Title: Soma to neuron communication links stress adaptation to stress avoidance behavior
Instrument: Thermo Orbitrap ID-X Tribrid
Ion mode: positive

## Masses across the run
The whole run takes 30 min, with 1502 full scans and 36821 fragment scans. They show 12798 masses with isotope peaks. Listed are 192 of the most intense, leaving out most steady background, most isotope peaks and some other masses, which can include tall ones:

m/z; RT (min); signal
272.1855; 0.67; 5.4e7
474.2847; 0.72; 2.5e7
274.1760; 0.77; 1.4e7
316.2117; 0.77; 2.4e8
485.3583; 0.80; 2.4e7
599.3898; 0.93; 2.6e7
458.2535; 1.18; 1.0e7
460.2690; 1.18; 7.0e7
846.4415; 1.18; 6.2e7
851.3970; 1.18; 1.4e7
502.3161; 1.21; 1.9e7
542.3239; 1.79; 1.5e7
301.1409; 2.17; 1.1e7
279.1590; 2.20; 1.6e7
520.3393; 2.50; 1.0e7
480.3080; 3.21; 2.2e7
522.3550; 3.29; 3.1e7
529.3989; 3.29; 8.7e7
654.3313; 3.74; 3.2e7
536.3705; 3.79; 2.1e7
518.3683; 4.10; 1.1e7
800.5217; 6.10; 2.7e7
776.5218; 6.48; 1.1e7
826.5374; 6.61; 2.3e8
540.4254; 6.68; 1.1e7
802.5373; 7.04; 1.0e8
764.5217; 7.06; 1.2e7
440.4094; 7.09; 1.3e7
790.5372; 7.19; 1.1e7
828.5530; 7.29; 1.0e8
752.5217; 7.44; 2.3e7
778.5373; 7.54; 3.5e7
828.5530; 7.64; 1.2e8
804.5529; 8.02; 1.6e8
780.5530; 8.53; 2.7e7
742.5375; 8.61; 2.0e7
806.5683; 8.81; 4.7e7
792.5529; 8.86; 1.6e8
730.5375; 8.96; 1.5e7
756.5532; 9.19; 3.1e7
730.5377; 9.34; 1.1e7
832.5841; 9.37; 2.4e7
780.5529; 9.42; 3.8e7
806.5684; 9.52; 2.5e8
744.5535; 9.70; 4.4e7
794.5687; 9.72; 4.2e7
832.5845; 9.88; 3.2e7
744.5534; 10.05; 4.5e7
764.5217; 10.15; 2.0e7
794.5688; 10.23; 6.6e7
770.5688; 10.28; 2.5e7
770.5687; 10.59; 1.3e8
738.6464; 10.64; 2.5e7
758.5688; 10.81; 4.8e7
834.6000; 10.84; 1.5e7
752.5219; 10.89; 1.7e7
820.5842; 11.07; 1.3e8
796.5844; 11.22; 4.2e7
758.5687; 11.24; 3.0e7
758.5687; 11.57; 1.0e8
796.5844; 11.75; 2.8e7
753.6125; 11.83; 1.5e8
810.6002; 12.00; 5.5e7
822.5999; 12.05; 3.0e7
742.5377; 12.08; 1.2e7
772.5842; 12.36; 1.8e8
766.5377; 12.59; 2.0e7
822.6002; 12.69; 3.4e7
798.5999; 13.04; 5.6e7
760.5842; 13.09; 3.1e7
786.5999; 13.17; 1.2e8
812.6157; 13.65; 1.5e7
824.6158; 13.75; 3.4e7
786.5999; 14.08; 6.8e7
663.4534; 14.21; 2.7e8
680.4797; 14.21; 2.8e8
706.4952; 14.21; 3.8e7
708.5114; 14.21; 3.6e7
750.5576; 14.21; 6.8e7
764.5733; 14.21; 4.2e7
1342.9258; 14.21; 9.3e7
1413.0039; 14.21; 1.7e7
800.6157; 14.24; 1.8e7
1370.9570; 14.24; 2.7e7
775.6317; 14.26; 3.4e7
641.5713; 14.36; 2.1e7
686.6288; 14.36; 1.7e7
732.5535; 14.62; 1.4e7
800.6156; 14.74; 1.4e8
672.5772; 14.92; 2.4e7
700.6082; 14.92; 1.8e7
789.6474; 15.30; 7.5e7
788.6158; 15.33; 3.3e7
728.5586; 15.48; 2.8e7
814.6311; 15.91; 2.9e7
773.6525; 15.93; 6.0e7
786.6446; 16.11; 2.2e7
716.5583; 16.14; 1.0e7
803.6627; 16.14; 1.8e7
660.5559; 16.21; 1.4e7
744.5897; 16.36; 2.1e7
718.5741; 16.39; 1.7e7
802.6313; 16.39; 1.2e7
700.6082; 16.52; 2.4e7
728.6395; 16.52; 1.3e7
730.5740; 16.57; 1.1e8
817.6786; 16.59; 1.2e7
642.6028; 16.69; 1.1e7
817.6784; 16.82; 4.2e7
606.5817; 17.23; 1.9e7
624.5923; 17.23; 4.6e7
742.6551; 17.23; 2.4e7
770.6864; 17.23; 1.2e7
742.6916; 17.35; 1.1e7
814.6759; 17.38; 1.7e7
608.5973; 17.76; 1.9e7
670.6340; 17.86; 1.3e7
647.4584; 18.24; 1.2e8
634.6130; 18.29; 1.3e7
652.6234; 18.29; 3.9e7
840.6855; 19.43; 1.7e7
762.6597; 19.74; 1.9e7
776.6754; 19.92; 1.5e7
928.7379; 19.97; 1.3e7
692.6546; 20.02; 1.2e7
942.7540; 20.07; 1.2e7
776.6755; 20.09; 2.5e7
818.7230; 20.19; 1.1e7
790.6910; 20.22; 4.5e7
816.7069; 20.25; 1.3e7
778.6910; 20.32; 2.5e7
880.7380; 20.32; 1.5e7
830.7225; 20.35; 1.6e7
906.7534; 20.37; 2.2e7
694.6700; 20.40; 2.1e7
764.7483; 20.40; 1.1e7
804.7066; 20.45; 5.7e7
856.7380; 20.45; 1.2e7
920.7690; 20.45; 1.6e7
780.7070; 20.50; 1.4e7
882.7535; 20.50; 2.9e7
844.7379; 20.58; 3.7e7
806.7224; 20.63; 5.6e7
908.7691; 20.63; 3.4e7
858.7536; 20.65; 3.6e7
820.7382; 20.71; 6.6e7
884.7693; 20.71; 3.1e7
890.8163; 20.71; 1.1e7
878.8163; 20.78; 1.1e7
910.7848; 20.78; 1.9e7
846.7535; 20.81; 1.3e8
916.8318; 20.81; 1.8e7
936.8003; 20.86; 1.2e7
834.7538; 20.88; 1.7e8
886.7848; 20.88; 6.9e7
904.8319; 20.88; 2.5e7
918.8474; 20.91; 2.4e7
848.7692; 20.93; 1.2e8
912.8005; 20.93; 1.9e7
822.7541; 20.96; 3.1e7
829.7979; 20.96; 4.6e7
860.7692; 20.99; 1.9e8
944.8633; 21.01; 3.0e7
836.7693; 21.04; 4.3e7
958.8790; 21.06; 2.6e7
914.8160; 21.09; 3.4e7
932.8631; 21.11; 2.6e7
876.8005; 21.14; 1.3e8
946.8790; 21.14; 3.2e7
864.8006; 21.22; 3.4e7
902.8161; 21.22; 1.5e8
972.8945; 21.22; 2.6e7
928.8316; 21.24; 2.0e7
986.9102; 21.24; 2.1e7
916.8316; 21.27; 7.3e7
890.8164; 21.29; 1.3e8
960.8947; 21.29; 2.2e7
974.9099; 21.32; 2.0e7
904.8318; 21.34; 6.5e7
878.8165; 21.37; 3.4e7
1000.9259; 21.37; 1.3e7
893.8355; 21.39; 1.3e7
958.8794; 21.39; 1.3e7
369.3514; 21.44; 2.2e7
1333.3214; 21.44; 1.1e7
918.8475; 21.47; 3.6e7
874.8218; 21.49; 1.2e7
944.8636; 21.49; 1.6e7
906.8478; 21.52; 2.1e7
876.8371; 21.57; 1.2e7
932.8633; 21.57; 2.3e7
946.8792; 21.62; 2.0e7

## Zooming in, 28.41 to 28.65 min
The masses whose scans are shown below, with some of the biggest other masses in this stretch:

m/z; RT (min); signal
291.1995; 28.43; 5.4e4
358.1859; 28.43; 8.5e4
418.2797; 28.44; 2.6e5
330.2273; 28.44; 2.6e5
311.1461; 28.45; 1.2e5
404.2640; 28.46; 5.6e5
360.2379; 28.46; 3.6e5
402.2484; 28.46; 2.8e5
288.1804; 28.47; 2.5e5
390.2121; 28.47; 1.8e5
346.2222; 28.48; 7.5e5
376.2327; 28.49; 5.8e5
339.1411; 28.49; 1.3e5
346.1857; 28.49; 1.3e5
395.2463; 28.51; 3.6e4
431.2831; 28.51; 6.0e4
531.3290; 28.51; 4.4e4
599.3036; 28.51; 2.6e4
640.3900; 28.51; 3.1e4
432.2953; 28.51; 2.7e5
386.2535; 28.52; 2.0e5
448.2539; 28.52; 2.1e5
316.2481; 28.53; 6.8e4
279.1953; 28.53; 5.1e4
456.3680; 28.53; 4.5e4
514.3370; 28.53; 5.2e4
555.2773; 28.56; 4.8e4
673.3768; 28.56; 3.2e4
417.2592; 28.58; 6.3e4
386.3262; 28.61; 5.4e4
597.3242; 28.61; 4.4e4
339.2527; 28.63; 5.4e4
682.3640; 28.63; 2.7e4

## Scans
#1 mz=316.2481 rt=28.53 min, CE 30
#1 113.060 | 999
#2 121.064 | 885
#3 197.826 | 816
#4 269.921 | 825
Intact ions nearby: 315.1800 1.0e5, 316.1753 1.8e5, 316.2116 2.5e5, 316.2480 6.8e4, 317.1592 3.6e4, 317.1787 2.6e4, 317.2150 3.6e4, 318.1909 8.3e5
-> Composition C17H34NO4+; not identified further.
Fragment ions:
113.060 C6H9O2+
121.064 C8H9O+

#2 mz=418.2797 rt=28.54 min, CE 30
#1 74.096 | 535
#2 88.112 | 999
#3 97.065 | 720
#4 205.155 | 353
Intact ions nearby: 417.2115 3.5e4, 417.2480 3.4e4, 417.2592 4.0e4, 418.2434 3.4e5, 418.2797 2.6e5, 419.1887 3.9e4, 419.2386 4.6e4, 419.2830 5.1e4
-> Best ion formula, uncertain: C21H40NO7+. A better scan would help confirm this. The spectrum may be mixed.
Fragment ions:
74.096 C4H12N+
88.112 C5H14N+
97.065 C6H9O+

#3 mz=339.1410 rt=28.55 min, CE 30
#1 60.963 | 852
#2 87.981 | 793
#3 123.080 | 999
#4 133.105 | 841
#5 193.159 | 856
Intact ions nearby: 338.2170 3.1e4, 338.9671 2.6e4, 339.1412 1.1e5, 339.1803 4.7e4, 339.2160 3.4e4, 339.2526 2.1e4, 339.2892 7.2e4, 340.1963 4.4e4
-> Composition C15H24NaO7+; not identified further. This ion alone may not settle the call. Some main peaks are unassigned, so the spectrum may be mixed. The spectrum may be mixed.

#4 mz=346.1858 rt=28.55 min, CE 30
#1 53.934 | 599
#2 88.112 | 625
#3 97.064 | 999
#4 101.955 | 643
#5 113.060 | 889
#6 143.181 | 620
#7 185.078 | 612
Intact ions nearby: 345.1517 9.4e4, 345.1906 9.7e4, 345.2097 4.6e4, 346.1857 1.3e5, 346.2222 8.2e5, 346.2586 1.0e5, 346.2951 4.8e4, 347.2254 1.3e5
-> Best ion formula, uncertain: C16H28NO7+. A better scan would help confirm this. The spectrum may be mixed.
Fragment ions:
88.112 C5H14N+
97.064 C6H9O+
113.060 C6H9O2+

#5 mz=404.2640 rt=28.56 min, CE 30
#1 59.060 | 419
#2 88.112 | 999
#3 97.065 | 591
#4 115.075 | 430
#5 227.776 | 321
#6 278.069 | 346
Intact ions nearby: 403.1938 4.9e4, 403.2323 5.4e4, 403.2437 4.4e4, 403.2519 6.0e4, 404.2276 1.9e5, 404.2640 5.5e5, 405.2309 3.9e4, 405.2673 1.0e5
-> Best ion formula, uncertain: C20H38NO7+. A better scan would help confirm this.
Fragment ions:
88.112 C5H14N+
97.065 C6H9O+
115.075 C6H11O2+

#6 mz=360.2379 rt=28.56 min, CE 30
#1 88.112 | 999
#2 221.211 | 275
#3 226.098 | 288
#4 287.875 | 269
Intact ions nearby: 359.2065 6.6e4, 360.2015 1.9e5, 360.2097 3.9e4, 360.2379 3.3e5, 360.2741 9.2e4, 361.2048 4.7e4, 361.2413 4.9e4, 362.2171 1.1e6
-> Best ion formula, uncertain: C18H34NO6+. A better scan would help confirm this. The spectrum may be mixed.
Fragment ions:
88.112 C5H14N+

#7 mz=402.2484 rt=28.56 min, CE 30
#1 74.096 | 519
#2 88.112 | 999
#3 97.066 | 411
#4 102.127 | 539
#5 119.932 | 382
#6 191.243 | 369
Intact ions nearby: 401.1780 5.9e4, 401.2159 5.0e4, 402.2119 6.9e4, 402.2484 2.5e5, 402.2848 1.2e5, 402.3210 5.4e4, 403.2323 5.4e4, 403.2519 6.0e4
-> Best ion formula, uncertain: C20H36NO7+. A better scan would help confirm this. The spectrum may be mixed.
Fragment ions:
74.096 C4H12N+
88.112 C5H14N+
102.127 C6H16N+

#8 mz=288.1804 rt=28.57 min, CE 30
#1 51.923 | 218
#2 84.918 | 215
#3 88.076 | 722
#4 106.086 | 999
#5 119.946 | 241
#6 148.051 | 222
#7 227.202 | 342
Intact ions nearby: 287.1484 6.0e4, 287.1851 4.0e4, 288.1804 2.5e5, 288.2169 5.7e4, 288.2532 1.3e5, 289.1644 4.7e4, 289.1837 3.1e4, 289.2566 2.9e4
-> Composition C14H26NO5+; not identified further. A better scan would help confirm this.
Fragment ions:
88.076 C4H10NO+
106.086 C4H12NO2+ (C10H14O3 lost)
148.051 C9H8O2+•

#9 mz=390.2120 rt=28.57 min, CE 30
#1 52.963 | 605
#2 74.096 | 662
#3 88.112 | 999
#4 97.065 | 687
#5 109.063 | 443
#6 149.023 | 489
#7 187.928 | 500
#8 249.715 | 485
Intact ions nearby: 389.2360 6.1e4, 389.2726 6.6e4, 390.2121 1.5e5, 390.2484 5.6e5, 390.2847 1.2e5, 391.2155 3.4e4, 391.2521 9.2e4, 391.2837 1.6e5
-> Best ion formula, uncertain: C18H32NO8+. A better scan would help confirm this. The spectrum may be mixed.
Fragment ions:
97.065 C6H9O+
149.023 C8H5O3+

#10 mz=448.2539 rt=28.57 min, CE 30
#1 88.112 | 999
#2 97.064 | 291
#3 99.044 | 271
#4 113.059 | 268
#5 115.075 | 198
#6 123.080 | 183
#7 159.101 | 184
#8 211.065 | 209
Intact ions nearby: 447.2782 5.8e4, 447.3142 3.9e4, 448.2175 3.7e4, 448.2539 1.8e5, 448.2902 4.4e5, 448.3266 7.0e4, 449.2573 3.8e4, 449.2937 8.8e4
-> Low-mass fragments fit 159.101 C8H15O3+, 123.080 C8H11O+, 115.075 C6H11O2+, 113.059 C6H9O2+, 99.044 C5H7O2+, 97.064 C6H9O+, 88.112 C5H14N+. Formula: undetermined. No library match. The spectrum may be mixed.

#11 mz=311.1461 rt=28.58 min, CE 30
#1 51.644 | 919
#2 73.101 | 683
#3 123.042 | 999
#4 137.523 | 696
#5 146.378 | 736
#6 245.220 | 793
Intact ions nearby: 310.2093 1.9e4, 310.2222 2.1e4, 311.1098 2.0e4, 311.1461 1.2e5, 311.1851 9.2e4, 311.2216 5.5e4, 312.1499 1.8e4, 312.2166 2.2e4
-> Best ion formula, uncertain: C14H24NaO6+. This ion alone may not settle the call. Some main peaks are unassigned, so the spectrum may be mixed. The spectrum may be mixed.

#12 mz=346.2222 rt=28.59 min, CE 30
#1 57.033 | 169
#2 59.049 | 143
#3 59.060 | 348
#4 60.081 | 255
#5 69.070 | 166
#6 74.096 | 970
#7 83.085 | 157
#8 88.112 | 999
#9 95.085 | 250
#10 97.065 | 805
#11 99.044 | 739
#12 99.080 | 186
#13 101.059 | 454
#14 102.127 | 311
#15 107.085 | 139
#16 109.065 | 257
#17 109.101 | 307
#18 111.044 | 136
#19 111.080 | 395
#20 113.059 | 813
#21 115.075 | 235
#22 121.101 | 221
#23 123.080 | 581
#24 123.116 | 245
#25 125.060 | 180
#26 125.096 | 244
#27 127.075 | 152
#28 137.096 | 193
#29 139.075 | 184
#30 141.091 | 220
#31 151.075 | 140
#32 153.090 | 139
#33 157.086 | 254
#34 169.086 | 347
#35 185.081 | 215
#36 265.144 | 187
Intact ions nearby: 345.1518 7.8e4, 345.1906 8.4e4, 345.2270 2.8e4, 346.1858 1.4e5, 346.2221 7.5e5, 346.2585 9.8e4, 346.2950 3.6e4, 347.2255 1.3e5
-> Best ion formula, uncertain: C17H32NO6+. A better scan would help confirm this.
Fragment ions:
57.033 C3H5O+
59.049 C3H7O+
60.081 C3H10N+
69.070 C5H9+
74.096 C4H12N+
83.085 C6H11+
88.112 C5H14N+
95.085 C7H11+
97.065 C6H9O+
99.044 C5H7O2+
99.080 C6H11O+
101.059 C5H9O2+
102.127 C6H16N+
107.085 C8H11+
109.065 C7H9O+
109.101 C8H13+
111.044 C6H7O2+
111.080 C7H11O+
113.059 C6H9O2+
115.075 C6H11O2+
121.101 C9H13+
123.080 C8H11O+
123.116 C9H15+
125.060 C7H9O2+
125.096 C8H13O+
127.075 C7H11O2+
137.096 C9H13O+
139.075 C8H11O2+
141.091 C8H13O2+
151.075 C9H11O2+
153.090 C9H13O2+ (C8H19NO4 lost)
157.086 C8H13O3+ (C9H19NO3 lost)
169.086 C9H13O3+ (C8H19NO3 lost)
185.081 C9H13O4+ (C8H19NO2 lost)

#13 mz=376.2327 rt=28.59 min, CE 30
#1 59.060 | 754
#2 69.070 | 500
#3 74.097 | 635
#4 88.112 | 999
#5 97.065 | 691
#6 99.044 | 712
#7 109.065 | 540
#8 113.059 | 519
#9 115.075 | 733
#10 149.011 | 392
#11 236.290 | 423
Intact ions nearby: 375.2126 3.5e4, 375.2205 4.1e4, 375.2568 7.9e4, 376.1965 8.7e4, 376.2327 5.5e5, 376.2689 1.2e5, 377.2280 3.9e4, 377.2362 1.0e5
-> Best ion formula, uncertain: C18H34NO7+.
Fragment ions:
69.070 C5H9+
74.097 C4H12N+
88.112 C5H14N+
97.065 C6H9O+
99.044 C5H7O2+
109.065 C7H9O+
113.059 C6H9O2+
115.075 C6H11O2+

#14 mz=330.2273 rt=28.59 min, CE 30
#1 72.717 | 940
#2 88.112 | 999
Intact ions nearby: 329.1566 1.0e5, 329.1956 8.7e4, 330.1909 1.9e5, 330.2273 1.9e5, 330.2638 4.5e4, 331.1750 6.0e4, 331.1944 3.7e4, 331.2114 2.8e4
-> Composition C17H32NO5+; not identified further. A better scan would help confirm this. The spectrum may be mixed.
Fragment ions:
88.112 C5H14N+

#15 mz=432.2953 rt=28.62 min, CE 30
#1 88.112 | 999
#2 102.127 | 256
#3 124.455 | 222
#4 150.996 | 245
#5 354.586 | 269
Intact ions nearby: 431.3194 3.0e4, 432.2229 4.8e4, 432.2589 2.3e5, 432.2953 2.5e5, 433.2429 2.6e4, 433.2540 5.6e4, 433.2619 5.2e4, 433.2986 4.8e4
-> Best ion formula, uncertain: C22H42NO7+. A better scan would help confirm this. The spectrum may be mixed.
Fragment ions:
88.112 C5H14N+
102.127 C6H16N+

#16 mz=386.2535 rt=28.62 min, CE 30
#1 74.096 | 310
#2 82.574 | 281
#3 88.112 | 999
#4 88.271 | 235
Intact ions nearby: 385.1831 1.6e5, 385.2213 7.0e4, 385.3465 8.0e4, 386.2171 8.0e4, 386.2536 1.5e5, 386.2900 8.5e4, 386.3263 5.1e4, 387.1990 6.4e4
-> Best ion formula, uncertain: C20H36NO6+. A better scan would help confirm this. The spectrum may be mixed.
Fragment ions:
74.096 C4H12N+
88.112 C5H14N+

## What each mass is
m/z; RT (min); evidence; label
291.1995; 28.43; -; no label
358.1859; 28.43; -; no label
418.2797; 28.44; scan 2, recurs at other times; tentatively C21H40NO7+ (the spectrum may be mixed) (perhaps background, or a peak's tail)
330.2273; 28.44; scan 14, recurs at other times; probably C17H32NO5+ (the spectrum may be mixed) (perhaps background, or a peak's tail)
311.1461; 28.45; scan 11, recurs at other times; tentatively C14H24NaO6+ (the spectrum may be mixed) (perhaps background, or a peak's tail)
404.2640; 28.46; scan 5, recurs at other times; tentatively C20H38NO7+ (perhaps background, or a peak's tail)
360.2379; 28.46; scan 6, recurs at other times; tentatively C18H34NO6+ (the spectrum may be mixed) (perhaps background, or a peak's tail)
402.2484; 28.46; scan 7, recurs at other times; tentatively C20H36NO7+ (the spectrum may be mixed) (perhaps background, or a peak's tail)
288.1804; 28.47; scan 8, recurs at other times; probably C14H26NO5+ (perhaps background, or a peak's tail)
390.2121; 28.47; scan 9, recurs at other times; tentatively C18H32NO8+ (the spectrum may be mixed) (perhaps background, or a peak's tail)
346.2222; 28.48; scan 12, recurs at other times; tentatively C17H32NO6+ (perhaps background, or a peak's tail)
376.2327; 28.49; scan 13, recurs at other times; tentatively C18H34NO7+ (perhaps background, or a peak's tail)
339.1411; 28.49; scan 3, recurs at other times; probably C15H24NaO7+ (the spectrum may be mixed) (perhaps background, or a peak's tail)
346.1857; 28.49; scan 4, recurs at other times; tentatively C16H28NO7+ (the spectrum may be mixed) (perhaps background, or a peak's tail)
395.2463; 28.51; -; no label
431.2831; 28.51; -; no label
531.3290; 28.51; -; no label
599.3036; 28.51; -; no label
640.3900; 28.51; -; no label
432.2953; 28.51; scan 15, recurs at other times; tentatively C22H42NO7+ (the spectrum may be mixed) (perhaps background, or a peak's tail)
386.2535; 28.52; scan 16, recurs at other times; tentatively C20H36NO6+ (the spectrum may be mixed) (perhaps background, or a peak's tail)
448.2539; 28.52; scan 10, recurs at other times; no label (perhaps background, or a peak's tail)
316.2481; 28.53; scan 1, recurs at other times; C17H34NO4+ (perhaps background, or a peak's tail)
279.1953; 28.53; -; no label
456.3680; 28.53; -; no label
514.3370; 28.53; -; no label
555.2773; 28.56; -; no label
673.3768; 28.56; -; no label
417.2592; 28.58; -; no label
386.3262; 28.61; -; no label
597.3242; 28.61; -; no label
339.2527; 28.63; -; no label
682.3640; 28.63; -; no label